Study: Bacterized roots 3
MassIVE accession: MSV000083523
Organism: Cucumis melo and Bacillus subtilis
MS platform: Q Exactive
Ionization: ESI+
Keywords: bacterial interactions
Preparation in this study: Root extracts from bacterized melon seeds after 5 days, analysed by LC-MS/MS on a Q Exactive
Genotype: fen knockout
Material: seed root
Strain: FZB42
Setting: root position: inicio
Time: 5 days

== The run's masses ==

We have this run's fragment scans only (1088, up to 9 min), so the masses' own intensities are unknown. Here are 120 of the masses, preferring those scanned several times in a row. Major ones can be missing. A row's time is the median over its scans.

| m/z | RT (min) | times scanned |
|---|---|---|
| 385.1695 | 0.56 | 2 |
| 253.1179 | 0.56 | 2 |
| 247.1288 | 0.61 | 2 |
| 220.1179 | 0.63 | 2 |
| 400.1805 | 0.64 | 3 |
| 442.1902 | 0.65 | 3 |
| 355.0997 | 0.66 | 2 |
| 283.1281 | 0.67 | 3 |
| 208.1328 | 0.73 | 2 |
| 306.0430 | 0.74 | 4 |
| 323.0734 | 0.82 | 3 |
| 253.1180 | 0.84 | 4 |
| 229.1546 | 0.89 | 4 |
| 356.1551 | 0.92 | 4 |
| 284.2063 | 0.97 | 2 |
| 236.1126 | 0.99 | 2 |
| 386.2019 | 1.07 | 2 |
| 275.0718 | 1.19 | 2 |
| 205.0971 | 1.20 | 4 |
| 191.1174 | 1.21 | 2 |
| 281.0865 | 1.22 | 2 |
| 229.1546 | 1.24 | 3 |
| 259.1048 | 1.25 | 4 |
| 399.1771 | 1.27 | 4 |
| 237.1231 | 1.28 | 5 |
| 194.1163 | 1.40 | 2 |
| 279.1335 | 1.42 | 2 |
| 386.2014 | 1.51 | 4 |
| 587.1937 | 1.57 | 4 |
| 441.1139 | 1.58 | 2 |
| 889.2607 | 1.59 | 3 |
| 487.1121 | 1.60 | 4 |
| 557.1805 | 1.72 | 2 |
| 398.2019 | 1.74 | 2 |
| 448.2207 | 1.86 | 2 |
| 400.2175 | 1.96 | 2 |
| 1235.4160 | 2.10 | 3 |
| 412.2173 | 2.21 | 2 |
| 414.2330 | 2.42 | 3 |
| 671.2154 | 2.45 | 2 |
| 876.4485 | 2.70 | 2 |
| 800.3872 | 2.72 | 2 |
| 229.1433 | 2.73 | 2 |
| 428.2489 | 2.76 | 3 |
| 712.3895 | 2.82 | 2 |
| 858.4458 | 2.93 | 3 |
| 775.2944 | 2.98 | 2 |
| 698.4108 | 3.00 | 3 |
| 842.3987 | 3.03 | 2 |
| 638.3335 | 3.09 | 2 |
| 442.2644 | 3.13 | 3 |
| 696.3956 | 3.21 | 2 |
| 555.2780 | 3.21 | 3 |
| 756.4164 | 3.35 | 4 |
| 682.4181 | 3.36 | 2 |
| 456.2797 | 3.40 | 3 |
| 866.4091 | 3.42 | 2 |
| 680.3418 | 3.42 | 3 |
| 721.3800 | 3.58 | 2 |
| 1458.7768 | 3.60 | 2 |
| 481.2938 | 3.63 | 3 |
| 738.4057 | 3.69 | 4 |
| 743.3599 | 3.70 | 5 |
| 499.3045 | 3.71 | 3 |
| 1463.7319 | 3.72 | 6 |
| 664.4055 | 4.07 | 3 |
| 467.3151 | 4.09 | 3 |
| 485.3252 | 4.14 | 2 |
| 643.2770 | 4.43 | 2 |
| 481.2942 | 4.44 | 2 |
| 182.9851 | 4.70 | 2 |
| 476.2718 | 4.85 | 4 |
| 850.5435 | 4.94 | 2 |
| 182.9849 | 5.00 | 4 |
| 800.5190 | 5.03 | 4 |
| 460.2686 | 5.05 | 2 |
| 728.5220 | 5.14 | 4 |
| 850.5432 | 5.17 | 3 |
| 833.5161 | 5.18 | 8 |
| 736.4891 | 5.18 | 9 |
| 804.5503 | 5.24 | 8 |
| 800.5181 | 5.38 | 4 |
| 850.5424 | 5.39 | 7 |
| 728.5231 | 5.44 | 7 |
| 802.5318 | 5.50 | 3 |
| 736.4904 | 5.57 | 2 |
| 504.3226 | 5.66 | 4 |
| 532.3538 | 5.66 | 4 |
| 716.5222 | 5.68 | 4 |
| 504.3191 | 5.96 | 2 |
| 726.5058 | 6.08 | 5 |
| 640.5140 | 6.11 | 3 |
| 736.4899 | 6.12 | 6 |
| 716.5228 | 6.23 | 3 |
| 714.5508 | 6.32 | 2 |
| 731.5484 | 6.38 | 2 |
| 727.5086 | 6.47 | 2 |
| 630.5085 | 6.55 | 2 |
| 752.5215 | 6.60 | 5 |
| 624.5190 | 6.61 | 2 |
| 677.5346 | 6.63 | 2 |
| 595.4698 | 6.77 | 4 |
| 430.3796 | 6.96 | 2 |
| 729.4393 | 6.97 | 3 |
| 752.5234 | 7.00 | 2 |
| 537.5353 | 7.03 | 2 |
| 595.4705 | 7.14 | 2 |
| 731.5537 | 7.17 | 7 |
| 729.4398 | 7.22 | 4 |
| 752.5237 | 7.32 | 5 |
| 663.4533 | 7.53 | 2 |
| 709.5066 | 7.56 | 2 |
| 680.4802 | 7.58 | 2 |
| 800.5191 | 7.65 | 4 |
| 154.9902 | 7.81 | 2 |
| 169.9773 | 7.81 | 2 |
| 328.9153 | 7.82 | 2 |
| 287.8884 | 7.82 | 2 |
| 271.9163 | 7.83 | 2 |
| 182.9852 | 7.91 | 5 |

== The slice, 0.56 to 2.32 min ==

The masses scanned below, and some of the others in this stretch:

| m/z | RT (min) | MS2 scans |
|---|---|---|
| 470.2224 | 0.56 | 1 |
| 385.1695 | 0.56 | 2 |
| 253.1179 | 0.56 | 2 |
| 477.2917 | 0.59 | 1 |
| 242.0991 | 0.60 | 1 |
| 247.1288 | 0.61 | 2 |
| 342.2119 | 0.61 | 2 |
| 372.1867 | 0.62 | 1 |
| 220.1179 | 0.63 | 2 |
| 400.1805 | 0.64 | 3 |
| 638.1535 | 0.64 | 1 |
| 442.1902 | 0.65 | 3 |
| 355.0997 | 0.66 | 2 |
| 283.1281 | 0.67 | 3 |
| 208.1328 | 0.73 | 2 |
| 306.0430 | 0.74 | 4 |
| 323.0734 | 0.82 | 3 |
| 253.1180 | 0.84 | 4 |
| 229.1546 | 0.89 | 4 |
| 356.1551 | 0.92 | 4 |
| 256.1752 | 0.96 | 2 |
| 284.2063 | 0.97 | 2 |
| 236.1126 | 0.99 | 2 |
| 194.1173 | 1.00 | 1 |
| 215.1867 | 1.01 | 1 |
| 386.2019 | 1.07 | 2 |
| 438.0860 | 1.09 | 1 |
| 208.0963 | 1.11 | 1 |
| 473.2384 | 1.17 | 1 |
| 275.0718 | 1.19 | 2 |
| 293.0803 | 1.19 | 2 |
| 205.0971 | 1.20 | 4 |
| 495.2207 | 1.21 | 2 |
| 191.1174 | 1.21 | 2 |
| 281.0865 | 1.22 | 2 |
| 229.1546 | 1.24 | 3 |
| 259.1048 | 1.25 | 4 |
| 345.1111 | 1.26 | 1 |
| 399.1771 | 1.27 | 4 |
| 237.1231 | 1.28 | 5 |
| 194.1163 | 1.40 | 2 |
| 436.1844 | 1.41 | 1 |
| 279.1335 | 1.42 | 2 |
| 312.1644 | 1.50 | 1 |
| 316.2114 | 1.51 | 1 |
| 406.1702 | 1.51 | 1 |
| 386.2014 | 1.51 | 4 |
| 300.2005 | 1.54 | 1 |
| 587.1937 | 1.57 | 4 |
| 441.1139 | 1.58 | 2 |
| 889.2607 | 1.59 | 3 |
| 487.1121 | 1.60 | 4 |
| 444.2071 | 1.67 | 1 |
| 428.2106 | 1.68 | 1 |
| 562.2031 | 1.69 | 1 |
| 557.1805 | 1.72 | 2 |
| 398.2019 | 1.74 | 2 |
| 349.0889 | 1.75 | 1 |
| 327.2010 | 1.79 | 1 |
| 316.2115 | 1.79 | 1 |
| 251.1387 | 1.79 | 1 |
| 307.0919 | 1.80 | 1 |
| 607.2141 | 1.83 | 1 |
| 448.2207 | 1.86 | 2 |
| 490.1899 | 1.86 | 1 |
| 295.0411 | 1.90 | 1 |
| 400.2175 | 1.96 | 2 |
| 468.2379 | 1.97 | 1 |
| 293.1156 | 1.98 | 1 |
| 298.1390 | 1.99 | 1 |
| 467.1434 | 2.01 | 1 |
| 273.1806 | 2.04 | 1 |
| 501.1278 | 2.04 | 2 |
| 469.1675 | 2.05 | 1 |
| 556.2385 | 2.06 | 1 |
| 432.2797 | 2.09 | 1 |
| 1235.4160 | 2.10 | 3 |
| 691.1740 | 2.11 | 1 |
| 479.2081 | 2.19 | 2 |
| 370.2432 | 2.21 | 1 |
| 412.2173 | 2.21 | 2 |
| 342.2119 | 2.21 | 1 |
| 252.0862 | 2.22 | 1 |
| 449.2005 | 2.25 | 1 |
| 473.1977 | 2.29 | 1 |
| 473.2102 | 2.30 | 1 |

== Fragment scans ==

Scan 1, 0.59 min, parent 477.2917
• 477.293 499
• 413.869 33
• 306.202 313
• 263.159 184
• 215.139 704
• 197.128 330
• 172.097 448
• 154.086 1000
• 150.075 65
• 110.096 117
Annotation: Fragments with one fitting formula: 172.097 C8H14NO3+, 154.086 C8H12NO2+, 110.096 C7H12N+. Ranked ion formulas (unconfirmed): C21H41N4O8+, score 0.23. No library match.

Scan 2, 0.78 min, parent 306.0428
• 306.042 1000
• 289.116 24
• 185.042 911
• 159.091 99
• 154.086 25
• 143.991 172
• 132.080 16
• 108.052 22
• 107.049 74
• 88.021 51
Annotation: [M+Na]+ of C9H17NO5S2, probably CN(C)C(=S)SC1OC(CO)C(O)C(O)C1O.
Peak assignments:
88.021 = C3H6NS+
107.049 = C7H7O+
143.991 = C3H7NNaS2+
306.042 = precursor
Ranked candidates for C9H17NO5S2 [M+Na]+:
0.74 CN(C)C(=S)SC1OC(CO)C(O)C(O)C1O
0.26 other

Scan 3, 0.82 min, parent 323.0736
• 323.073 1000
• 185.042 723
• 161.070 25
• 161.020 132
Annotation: Ion C13H16NaO8+, likely [M+Na]+ of C13H16O8; structure open.
Peak assignments:
161.020 = C7H6NaO3+
185.042 = C6H10NaO5+
323.073 = precursor
Ranked candidates for C13H16O8 [M+Na]+:
0.07 Benzoic acid + 1O, O-Hex, O=C(O)c1ccccc1OC1OC(CO)C(O)C(O)C1O
0.07 1-(4-Hydroxybenzoyl)glucose, O=C(OC1OC(CO)C(O)C(O)C1O)c1ccc(O)cc1
0.06 O=C(O)c1cccc(OC2OC(CO)C(O)C(O)C2O)c1
0.03 glucosyl salicylate, O=C(OC1OC(CO)C(O)C(O)C1O)c1ccccc1O
0.77 other

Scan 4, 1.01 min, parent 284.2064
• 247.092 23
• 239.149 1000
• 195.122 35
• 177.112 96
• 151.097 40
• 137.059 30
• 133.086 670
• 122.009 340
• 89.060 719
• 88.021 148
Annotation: [M+NH4]+ of C12H26O6; best candidate, uncertain: 3,6,9,12,15-Pentaoxaheptadecan-1-ol, CCOCCOCCOCCOCCOCCO. Class: Organooxygen compounds.
Peak assignments:
89.060 = C4H9O2+
133.086 = C6H13O3+
239.149 = C10H23O6+ loss of C2H7N
Ranked candidates for C12H26O6 [M+NH4]+:
0.53 3,6,9,12,15-Pentaoxaheptadecan-1-ol, CCOCCOCCOCCOCCOCCO
0.47 other

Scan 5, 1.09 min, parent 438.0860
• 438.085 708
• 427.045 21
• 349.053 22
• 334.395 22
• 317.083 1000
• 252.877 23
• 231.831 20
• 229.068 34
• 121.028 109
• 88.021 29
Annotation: Ion formula probably C14H25NNaO9S2+. This ion alone may not settle the call.
Peak assignments:
121.028 = C7H5O2+
438.085 = precursor

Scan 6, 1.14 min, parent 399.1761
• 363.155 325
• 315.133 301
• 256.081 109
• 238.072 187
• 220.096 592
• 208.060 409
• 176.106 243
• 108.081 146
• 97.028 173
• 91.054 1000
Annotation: Reads as metal adduct ion.

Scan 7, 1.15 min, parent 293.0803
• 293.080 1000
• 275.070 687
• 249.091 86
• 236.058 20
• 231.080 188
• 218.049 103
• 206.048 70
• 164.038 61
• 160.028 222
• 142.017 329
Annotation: Probably not a sample metabolite as such: calcium adduct ion, CaC12H17N2O4+.

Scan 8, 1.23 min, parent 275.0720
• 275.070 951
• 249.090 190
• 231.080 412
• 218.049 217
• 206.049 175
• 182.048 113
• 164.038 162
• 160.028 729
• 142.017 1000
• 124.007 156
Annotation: Probably not a sample metabolite as such: calcium adduct ion, CaC12H15N2O3+.

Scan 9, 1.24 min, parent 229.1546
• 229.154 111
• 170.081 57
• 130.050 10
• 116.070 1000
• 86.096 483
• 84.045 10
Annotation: [M+H]+ of C11H20N2O3; a weak lead is H-Ile-Pro-OH, CCC(C)C(N)C(=O)N1CCCC1C(=O)O or something close to it.
Peak assignments:
86.096 = C5H12N+
116.070 = C5H10NO2+
170.081 = C8H12NO3+ loss of C3H9N
229.154 = precursor
Ranked candidates for C11H20N2O3 [M+H]+:
0.18 H-Ile-Pro-OH, CCC(C)C(N)C(=O)N1CCCC1C(=O)O
0.14 Leucylproline, CC(C)CC(N)C(=O)N1CCCC1C(=O)O
0.68 other

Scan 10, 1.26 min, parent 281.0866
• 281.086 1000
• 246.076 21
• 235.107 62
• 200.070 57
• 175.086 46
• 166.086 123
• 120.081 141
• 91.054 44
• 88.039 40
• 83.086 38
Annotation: Fragments with one fitting formula: 88.039 C3H6NO2+. No formula scored well. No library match.

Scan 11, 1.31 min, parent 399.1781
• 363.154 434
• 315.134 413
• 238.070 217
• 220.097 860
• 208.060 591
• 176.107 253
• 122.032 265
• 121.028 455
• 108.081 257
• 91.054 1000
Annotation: Reads as metal adduct ion.

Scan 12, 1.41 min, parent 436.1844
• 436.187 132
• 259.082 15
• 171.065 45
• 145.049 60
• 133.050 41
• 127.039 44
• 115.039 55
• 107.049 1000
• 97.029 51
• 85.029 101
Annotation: Fragments with one fitting formula: 145.049 C6H9O4+, 115.039 C5H7O3+, 107.049 C7H7O+, 97.029 C5H5O2+, 85.029 C4H5O2+. Ranked ion formulas (unconfirmed): C17H31N3O8P+, score 0.16. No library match.

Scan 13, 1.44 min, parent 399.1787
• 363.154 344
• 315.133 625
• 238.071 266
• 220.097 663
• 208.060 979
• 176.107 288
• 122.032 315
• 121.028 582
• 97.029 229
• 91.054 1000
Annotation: Fragments with one fitting formula: 97.029 C5H5O2+, 91.054 C7H7+. Possible markers: 91.054 (benzyl or tropylium). No formula scored well. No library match.

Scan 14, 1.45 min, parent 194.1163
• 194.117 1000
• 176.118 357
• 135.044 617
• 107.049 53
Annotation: Ion formula probably C11H16NO2+.
Peak assignments:
107.049 = C7H7O+ loss of C4H9NO
135.044 = C8H7O2+ loss of C3H9N
194.117 = precursor

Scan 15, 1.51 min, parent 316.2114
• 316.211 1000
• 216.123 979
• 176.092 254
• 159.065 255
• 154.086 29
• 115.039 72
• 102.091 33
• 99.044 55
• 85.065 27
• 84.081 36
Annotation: [M+H]+ of C16H29NO5; best candidate, uncertain: COC(=O)CCC(=O)OCCN1C(C)(C)CC(O)CC1(C)C.
Peak assignments:
99.044 = C5H7O2+
115.039 = C5H7O3+
159.065 = C7H11O4+
176.092 = C7H14NO4+
216.123 = C10H18NO4+
316.211 = precursor
Ranked candidates for C16H29NO5 [M+H]+:
0.66 COC(=O)CCC(=O)OCCN1C(C)(C)CC(O)CC1(C)C
0.06 C=C(CC(=O)OC)OOCCN1C(C)(C)CC(O)CC1(C)C
0.03 COC(=O)CCC(=O)OCCN1C(C)(C)CCC(O)C1(C)C
0.25 other

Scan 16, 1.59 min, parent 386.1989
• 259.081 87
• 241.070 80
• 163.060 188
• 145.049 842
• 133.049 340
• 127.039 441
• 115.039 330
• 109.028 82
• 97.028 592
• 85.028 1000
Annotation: Ranked ion formulas (unconfirmed): C19H32NO5S+, score 0.70. Assuming C19H32NO5S+: assigned product ions: 163.060 C6H11O5+, 145.049 C6H9O4+, 133.049 C5H9O4+, 127.039 C6H7O3+, 115.039 C5H7O3+, 109.028 C6H5O2+, 97.028 C5H5O2+, 85.028 C4H5O2+. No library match.

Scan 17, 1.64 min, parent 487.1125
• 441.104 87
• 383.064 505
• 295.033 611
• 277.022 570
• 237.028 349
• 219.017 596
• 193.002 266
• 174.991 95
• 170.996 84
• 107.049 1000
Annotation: Fragments with one fitting formula: 107.049 C7H7O+. Ranked ion formulas (unconfirmed): C18H23N4O10S+, score 0.47. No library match.

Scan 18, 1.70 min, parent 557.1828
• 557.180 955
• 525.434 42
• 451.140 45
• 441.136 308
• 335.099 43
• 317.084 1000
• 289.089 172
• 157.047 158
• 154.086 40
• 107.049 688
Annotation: Fragments with one fitting formula: 107.049 C7H7O+. No formula scored well. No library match.

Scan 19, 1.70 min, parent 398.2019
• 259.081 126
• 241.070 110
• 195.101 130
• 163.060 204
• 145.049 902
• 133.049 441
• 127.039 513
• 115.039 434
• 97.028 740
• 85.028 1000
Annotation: [M+NH4]+ of C16H28O10; a weak lead is C=C(C)CCOC1OC(COC2OCC(O)C(O)C2O)C(O)C(O)C1O or something close to it.
Peak assignments:
85.028 = C4H5O2+
97.028 = C5H5O2+
115.039 = C5H7O3+
127.039 = C6H7O3+
133.049 = C5H9O4+
145.049 = C6H9O4+
163.060 = C6H11O5+
195.101 = C11H15O3+
Ranked candidates for C16H28O10 [M+NH4]+:
0.08 C=C(C)CCOC1OC(COC2OCC(O)C(O)C2O)C(O)C(O)C1O
0.05 C=C(C)CCOC1OC(COC2OC(CO)C(O)C2O)C(O)C(O)C1O
0.05 CCC=CCOC1OC(COC2OCC(O)C(O)C2O)C(O)C(O)C1O
0.82 other

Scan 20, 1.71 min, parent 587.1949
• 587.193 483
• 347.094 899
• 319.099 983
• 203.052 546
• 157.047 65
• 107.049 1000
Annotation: Ion C24H36NaO15+, likely [M+Na]+ of C24H36O15; structure open. This scan alone may not settle the call.
Peak assignments:
107.049 = C7H7O+
157.047 = C5H10NaO4+
203.052 = C6H12NaO6+
319.099 = C11H20NaO9+
347.094 = C12H20NaO10+
587.193 = precursor

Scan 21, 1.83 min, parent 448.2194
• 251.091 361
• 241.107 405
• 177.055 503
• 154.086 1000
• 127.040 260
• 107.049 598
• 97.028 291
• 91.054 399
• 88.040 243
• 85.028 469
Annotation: Fragments with one fitting formula: 154.086 C8H12NO2+, 107.049 C7H7O+, 97.028 C5H5O2+, 91.054 C7H7+, 88.040 C3H6NO2+, 85.028 C4H5O2+. Possible markers: 91.054 (benzyl or tropylium). No formula scored well. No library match.

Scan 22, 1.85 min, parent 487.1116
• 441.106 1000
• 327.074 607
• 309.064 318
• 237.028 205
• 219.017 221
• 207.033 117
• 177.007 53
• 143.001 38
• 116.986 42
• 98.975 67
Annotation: Reads as metal adduct ion.

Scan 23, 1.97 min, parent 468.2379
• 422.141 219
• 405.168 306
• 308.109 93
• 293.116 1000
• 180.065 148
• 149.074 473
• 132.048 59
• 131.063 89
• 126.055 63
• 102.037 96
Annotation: Fragments with one fitting formula: 126.055 C6H8NO2+. No formula scored well. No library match.

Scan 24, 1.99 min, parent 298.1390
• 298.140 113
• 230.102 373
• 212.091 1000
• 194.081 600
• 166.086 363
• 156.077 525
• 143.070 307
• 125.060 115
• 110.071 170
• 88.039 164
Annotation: Ranked ion formulas (unconfirmed): C13H20N3O5+, score 0.66. Top candidate: [M+H]+ of C13H19N3O5. Assuming C13H20N3O5+: fragments: 230.102 C10H16NO5+, 212.091 C10H14NO4+, 194.081 C10H12NO3+, 166.086 C9H12NO2+, 156.077 C6H10N3O2+, 143.070 C7H11O3+, 125.060 C7H9O2+, 110.071 C5H8N3+, 88.039 C3H6NO2+. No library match.

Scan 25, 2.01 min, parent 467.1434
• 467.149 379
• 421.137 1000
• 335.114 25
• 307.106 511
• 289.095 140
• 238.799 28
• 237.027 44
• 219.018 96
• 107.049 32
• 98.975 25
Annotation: Reads as metal adduct ion.

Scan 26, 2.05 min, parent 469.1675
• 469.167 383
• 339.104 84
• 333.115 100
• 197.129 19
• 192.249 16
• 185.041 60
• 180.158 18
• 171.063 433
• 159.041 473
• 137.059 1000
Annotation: Likely CCC(C)(O)C(O)C(=O)OCc1ccc(OC2OC(CO)C(O)C(O)C2O)c(OC)c1 or a close isomer (C20H30O11, [M+Na]+).
Peak assignments:
137.059 = C8H9O2+
159.041 = C8H8NaO2+
171.063 = C6H12NaO4+
185.041 = C6H10NaO5+
333.115 = C12H22NaO9+
339.104 = C14H20NaO8+
469.167 = precursor
Ranked candidates for C20H30O11 [M+Na]+:
0.23 CCC(C)(O)C(O)C(=O)OCc1ccc(OC2OC(CO)C(O)C(O)C2O)c(OC)c1
0.77 other

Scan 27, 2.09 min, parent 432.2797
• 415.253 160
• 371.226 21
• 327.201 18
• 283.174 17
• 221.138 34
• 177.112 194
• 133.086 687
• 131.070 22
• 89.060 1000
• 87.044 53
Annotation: [M+NH4]+ of C18H38O10, probably Nonaethylene glycol, OCCOCCOCCOCCOCCOCCOCCOCCOCCO.
Peak assignments:
87.044 = C4H7O2+
89.060 = C4H9O2+ (piece *CCOCCO)
133.086 = C6H13O3+ (piece *CCOCCOCCO)
177.112 = C8H17O4+ (piece *CCOCCOCCOCCO)
415.253 = C18H39O10+ loss of NH3
Ranked candidates for C18H38O10 [M+NH4]+:
0.88 Nonaethylene glycol, OCCOCCOCCOCCOCCOCCOCCOCCOCCO
0.12 other

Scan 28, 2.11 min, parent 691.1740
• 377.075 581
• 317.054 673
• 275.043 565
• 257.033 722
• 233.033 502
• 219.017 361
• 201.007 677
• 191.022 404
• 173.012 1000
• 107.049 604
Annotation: Fragments with one fitting formula: 107.049 C7H7O+. Ranked ion formulas (unconfirmed): C25H41O18P2+, score 0.15. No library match.

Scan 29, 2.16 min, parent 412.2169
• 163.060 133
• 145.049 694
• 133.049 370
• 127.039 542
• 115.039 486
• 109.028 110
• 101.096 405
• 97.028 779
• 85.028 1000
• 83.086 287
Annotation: Likely 3-Hexenylvicianoside, CCC=CCCOC1OC(COC2OCC(O)C(O)C2O)C(O)C(O)C1O or a close isomer (C17H30O10, [M+NH4]+).
Peak assignments:
83.086 = C6H11+
85.028 = C4H5O2+
97.028 = C5H5O2+
101.096 = C6H13O+
109.028 = C6H5O2+
115.039 = C5H7O3+
127.039 = C6H7O3+
133.049 = C5H9O4+
145.049 = C6H9O4+
163.060 = C6H11O5+
Ranked candidates for C17H30O10 [M+NH4]+:
0.40 3-Hexenylvicianoside, CCC=CCCOC1OC(COC2OCC(O)C(O)C2O)C(O)C(O)C1O
0.09 CCC=CCCOC1OC(COC2OC(CO)C(O)C2O)C(O)C(O)C1O
0.04 CCC=CCCOC1OC(COC2OCC(O)(CO)C2O)C(O)C(O)C1O
0.47 other

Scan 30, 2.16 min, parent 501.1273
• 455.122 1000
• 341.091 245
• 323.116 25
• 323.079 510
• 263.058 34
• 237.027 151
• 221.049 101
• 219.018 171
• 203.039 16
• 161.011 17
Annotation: Mass differences fit CH2O2 to 455.122. Ranked ion formulas (unconfirmed): C19H25N4O10S+, score 0.32. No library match.

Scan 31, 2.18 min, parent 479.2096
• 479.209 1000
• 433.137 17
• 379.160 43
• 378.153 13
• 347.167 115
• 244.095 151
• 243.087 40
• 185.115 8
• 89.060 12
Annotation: The ion is C19H36NaO12+. This ion alone may not settle the call.

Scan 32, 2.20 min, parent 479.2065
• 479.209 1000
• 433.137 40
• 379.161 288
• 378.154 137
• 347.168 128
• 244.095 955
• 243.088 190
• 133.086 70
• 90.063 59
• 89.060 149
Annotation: Fragments with one fitting formula: 133.086 C6H13O3+, 89.060 C4H9O2+. Possible markers: 89.060 (polyethylene glycol unit). No formula scored well. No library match.

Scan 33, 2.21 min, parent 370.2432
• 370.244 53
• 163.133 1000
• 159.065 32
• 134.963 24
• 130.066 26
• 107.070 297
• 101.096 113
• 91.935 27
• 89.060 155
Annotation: Ranked ion formulas (unconfirmed): C16H36NO8+, score 0.81. Top candidate: [M+NH4]+ of C16H32O8. Assuming C16H36NO8+: assigned ions: 163.133 C8H19O3+, 107.070 C4H11O3+, 101.096 C6H13O+, 89.060 C4H9O2+. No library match.

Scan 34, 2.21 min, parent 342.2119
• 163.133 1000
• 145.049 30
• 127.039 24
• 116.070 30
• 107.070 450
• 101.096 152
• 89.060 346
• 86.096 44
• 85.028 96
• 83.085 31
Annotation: Likely CCCCOCCOCCOC1OC(CO)C(O)C(O)C1O or a close isomer (C14H28O8, [M+NH4]+).
Peak assignments:
85.028 = C4H5O2+
89.060 = C4H9O2+
101.096 = C6H13O+
107.070 = C4H11O3+
163.133 = C8H19O3+

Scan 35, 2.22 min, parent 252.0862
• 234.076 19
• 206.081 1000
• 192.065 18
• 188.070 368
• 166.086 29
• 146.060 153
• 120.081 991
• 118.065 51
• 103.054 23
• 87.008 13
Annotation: [M+H]+ of C12H13NO5, probably n-carboxyacetyl-d-phenylalanine, O=C(O)CC(=O)NC(Cc1ccccc1)C(=O)O.
Peak assignments:
118.065 = C8H8N+
120.081 = C8H10N+ phenylalanine immonium
146.060 = C9H8NO+
188.070 = C11H10NO2+ loss of CH2O2 + H2O
206.081 = C11H12NO3+ loss of CH2O2
Ranked candidates for C12H13NO5 [M+H]+:
0.75 n-carboxyacetyl-d-phenylalanine, O=C(O)CC(=O)NC(Cc1ccccc1)C(=O)O
0.25 other

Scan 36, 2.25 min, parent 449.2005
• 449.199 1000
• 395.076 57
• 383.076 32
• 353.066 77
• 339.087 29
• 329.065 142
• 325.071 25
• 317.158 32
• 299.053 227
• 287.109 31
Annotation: Mass differences fit C5H8O4 to 317.158. No formula scored well. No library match.

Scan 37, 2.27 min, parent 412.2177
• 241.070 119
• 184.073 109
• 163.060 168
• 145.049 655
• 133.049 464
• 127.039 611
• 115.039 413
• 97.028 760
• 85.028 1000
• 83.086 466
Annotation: Likely 3-Hexenylvicianoside, CCC=CCCOC1OC(COC2OCC(O)C(O)C2O)C(O)C(O)C1O or a close isomer (C17H30O10, [M+NH4]+).
Peak assignments:
83.086 = C6H11+
85.028 = C4H5O2+
97.028 = C5H5O2+
115.039 = C5H7O3+
127.039 = C6H7O3+
133.049 = C5H9O4+
145.049 = C6H9O4+
163.060 = C6H11O5+
Ranked candidates for C17H30O10 [M+NH4]+:
0.40 3-Hexenylvicianoside, CCC=CCCOC1OC(COC2OCC(O)C(O)C2O)C(O)C(O)C1O
0.09 CCC=CCCOC1OC(COC2OC(CO)C(O)C2O)C(O)C(O)C1O
0.04 CCC=CCCOC1OC(COC2OCC(O)(CO)C2O)C(O)C(O)C1O
0.47 other

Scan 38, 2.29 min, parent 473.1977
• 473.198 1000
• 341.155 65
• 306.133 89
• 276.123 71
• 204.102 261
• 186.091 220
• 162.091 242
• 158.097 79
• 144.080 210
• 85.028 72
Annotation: Ion formula probably C20H34NaO11+. This ion alone may not settle the call.

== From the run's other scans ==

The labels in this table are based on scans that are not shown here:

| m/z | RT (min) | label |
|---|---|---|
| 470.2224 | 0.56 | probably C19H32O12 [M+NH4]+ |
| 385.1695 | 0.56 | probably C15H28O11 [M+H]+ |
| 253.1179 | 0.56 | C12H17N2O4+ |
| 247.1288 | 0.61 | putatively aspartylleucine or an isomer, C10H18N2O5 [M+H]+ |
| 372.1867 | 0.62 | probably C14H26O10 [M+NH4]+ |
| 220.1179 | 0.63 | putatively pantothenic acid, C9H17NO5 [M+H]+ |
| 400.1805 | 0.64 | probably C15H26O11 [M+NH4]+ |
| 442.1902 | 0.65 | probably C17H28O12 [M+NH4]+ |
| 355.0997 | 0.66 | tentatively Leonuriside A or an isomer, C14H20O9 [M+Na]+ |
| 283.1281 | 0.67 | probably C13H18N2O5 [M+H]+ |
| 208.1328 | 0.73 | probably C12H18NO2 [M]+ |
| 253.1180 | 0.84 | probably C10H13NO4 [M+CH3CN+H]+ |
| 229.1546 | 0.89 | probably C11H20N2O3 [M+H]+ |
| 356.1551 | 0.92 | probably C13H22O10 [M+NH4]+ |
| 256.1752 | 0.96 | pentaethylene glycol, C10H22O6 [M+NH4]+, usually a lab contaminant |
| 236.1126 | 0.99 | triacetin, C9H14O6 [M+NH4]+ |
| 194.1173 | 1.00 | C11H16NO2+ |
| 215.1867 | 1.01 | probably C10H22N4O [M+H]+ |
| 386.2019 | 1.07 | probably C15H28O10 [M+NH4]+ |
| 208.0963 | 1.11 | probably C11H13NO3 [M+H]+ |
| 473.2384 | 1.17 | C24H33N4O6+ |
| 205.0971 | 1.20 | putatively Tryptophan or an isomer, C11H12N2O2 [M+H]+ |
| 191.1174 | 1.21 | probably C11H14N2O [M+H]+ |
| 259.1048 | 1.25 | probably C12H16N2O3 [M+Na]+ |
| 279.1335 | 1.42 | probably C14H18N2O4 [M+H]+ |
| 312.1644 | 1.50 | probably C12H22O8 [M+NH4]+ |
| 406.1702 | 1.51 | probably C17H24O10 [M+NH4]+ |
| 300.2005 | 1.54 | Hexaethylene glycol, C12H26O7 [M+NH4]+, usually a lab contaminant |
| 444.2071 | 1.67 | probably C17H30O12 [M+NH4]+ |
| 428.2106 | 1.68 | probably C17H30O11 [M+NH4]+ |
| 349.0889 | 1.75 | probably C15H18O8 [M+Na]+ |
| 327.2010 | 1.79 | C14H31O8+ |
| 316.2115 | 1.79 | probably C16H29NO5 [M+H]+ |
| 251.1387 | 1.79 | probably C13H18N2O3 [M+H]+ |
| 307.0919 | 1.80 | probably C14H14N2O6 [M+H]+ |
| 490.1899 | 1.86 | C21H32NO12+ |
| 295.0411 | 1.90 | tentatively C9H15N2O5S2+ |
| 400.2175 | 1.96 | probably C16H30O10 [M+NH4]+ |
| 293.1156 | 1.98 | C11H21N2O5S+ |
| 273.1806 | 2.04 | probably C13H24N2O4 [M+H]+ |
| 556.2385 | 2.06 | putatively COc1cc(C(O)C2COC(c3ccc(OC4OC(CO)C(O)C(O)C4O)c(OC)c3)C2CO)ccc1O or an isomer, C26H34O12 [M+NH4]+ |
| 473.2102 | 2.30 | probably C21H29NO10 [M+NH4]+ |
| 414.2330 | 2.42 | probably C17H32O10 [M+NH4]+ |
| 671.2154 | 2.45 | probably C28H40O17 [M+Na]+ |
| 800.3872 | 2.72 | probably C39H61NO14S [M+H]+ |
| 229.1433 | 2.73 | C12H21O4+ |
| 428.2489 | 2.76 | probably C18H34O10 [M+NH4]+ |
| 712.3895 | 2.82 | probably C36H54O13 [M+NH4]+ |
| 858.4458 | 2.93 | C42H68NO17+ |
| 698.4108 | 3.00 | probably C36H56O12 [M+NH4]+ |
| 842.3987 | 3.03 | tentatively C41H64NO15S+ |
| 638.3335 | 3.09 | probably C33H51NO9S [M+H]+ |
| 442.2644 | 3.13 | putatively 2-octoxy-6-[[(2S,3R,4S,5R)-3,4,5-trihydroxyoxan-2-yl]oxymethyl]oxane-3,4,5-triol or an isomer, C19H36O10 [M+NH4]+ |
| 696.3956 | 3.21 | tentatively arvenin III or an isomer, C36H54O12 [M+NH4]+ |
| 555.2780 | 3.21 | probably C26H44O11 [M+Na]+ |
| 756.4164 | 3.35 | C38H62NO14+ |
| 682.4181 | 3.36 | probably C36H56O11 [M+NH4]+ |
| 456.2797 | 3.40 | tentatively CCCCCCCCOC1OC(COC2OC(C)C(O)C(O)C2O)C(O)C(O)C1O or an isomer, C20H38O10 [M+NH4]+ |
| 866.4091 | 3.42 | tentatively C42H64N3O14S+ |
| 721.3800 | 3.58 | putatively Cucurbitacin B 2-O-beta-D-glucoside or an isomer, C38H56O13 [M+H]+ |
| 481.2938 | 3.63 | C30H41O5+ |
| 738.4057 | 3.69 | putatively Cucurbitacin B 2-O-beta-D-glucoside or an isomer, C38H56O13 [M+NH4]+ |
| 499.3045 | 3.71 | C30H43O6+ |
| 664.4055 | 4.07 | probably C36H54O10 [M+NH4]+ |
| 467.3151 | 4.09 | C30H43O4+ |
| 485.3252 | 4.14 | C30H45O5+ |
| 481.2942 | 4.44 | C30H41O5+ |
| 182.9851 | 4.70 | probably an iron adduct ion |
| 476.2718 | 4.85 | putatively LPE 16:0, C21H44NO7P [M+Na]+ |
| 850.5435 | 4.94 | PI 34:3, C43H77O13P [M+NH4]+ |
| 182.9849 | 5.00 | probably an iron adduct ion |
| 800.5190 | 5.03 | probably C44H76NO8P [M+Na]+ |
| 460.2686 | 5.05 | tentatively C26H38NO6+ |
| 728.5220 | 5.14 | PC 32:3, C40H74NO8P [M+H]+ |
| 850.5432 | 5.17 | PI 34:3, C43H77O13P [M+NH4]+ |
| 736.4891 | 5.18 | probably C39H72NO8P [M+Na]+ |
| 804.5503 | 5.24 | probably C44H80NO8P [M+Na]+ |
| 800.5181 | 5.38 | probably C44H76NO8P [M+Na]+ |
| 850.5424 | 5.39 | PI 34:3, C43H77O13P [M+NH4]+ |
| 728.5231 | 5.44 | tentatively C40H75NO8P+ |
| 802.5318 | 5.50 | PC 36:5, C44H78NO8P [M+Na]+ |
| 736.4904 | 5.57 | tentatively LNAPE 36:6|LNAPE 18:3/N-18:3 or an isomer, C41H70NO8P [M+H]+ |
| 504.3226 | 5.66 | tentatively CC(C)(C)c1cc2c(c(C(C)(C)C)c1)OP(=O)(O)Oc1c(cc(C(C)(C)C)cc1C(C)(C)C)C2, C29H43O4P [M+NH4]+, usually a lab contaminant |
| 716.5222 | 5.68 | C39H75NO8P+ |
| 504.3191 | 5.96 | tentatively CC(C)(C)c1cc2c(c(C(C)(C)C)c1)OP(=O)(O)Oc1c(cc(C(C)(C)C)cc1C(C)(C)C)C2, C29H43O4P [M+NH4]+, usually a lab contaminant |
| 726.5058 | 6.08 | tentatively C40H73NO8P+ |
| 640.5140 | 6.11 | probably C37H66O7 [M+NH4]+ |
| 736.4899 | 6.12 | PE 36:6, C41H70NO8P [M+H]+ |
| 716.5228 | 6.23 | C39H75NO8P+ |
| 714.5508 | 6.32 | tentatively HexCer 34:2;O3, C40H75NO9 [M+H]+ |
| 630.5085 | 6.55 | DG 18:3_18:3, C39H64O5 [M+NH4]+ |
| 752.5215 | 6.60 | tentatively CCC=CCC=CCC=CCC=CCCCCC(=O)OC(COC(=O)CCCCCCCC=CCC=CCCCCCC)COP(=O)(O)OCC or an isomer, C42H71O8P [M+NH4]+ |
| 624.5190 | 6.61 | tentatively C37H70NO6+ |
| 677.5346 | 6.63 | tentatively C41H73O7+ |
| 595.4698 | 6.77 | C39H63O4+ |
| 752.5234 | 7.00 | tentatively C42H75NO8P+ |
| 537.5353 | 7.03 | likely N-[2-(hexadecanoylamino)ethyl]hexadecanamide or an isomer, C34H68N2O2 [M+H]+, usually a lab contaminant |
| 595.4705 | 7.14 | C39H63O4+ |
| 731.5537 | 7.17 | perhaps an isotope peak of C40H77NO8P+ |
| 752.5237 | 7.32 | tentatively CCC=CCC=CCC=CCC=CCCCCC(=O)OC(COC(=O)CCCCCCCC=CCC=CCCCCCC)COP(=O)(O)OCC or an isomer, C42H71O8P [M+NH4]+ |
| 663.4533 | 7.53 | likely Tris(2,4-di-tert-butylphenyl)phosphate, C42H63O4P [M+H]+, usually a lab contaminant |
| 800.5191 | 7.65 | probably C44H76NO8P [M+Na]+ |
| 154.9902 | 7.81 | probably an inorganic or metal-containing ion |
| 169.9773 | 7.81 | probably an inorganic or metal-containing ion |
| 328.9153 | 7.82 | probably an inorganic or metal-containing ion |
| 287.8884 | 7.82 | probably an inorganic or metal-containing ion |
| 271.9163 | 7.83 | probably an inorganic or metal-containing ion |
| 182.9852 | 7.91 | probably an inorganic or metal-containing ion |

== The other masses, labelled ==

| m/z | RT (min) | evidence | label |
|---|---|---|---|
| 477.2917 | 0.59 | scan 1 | no label |
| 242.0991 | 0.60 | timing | probably [M+Na]+ of the molecule that gives 220.1179 (putatively pantothenic acid) |
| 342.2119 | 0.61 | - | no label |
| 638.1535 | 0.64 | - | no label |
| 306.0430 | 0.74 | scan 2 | likely CN(C)C(=S)SC1OC(CO)C(O)C(O)C1O, C9H17NO5S2 [M+Na]+ |
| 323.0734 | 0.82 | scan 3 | probably C13H16O8 [M+Na]+ |
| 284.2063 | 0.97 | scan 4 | tentatively 3,6,9,12,15-Pentaoxaheptadecan-1-ol, C12H26O6 [M+NH4]+, usually a lab contaminant |
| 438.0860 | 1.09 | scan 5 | tentatively C14H25NNaO9S2+ |
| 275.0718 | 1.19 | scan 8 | probably a calcium adduct ion |
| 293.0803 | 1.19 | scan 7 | probably a calcium adduct ion |
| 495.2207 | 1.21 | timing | probably [2M+Na]+ of the molecule that gives 259.1048 (C12H16N2O3) |
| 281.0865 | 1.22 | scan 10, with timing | probably [M+2Na-H]+ of the molecule that gives 259.1048 (C12H16N2O3) |
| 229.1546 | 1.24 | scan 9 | tentatively H-Ile-Pro-OH or an isomer, C11H20N2O3 [M+H]+ |
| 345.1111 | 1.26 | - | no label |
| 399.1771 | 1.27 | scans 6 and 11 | probably a metal adduct ion |
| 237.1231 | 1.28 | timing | probably [M+H]+ of the molecule that gives 259.1048 (C12H16N2O3) |
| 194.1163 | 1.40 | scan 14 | tentatively C11H16NO2+ |
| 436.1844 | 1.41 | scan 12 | no label |
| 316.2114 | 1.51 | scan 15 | tentatively COC(=O)CCC(=O)OCCN1C(C)(C)CC(O)CC1(C)C, C16H29NO5 [M+H]+, usually a lab contaminant |
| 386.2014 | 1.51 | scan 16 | no label |
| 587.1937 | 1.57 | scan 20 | probably C24H36O15 [M+Na]+ |
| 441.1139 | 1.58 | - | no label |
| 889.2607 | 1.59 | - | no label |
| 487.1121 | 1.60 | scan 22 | probably a metal adduct ion |
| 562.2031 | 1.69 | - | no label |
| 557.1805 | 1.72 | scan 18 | no label |
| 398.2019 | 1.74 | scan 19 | tentatively C=C(C)CCOC1OC(COC2OCC(O)C(O)C2O)C(O)C(O)C1O or an isomer, C16H28O10 [M+NH4]+ |
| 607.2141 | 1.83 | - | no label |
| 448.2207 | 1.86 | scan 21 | no label |
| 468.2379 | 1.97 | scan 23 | no label |
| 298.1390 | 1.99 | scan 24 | no label |
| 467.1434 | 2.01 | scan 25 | probably a metal adduct ion |
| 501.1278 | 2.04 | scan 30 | no label |
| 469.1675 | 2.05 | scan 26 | likely CCC(C)(O)C(O)C(=O)OCc1ccc(OC2OC(CO)C(O)C(O)C2O)c(OC)c1 or an isomer, C20H30O11 [M+Na]+ |
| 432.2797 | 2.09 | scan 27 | likely Nonaethylene glycol, C18H38O10 [M+NH4]+, usually a lab contaminant |
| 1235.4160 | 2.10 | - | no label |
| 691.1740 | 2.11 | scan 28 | no label |
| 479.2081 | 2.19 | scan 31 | probably C19H36NaO12+ |
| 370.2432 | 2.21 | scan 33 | no label |
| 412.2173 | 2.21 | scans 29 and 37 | likely 3-Hexenylvicianoside or an isomer, C17H30O10 [M+NH4]+ |
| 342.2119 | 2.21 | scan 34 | likely CCCCOCCOCCOC1OC(CO)C(O)C(O)C1O or an isomer, C14H28O8 [M+NH4]+, usually a lab contaminant |
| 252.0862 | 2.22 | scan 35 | likely n-carboxyacetyl-d-phenylalanine, C12H13NO5 [M+H]+ |
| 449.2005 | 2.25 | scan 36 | no label |
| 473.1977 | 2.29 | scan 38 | tentatively C20H34NaO11+ |
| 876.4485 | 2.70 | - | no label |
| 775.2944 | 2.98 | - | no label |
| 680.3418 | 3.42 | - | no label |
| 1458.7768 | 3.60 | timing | probably [2M+NH4]+ of the molecule that gives 721.3800 (putatively Cucurbitacin B 2-O-beta-D-glucoside or an isomer) |
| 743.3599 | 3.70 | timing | probably [M+Na]+ of the molecule that gives 738.4057 (putatively Cucurbitacin B 2-O-beta-D-glucoside or an isomer) |
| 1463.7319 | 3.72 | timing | probably [2M+Na]+ of the molecule that gives 738.4057 (putatively Cucurbitacin B 2-O-beta-D-glucoside or an isomer) |
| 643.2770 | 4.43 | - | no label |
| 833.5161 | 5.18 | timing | probably [M+H]+ of the molecule that gives 850.5432 (PI 34:3) |
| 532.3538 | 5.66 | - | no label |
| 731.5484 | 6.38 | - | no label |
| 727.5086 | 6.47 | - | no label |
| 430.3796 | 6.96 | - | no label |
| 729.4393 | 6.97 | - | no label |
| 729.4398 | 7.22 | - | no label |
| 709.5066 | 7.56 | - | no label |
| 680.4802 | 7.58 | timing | probably [M+NH4]+ of the molecule that gives 663.4533 (likely Tris(2,4-di-tert-butylphenyl)phosphate), usually a lab contaminant |

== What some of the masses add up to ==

- At 0.63 min, 2 masses probably come from one molecule, putatively pantothenic acid (C9H17NO5): 220.1179 [M+H]+ and 242.0991 [M+Na]+.
- At 1.25 min, 4 masses probably come from one molecule, C12H16N2O3: 259.1048 [M+Na]+, 237.1231 [M+H]+, 281.0865 [M+2Na-H]+ and 495.2207 [2M+Na]+.
- At 3.58 min, 2 masses probably come from one molecule, putatively Cucurbitacin B 2-O-beta-D-glucoside or an isomer (C38H56O13): 721.3800 [M+H]+ and 1458.7768 [2M+NH4]+.
- At 3.69 min, 3 masses probably come from one molecule, putatively Cucurbitacin B 2-O-beta-D-glucoside or an isomer (C38H56O13): 738.4057 [M+NH4]+, 743.3599 [M+Na]+ and 1463.7319 [2M+Na]+.
- At 5.17 min, 2 masses probably come from one molecule, PI 34:3 (C43H77O13P): 850.5432 [M+NH4]+ and 833.5161 [M+H]+.
- At 7.53 min, 2 masses probably come from one molecule, likely Tris(2,4-di-tert-butylphenyl)phosphate (C42H63O4P), usually a lab contaminant: 663.4533 [M+H]+ and 680.4802 [M+NH4]+.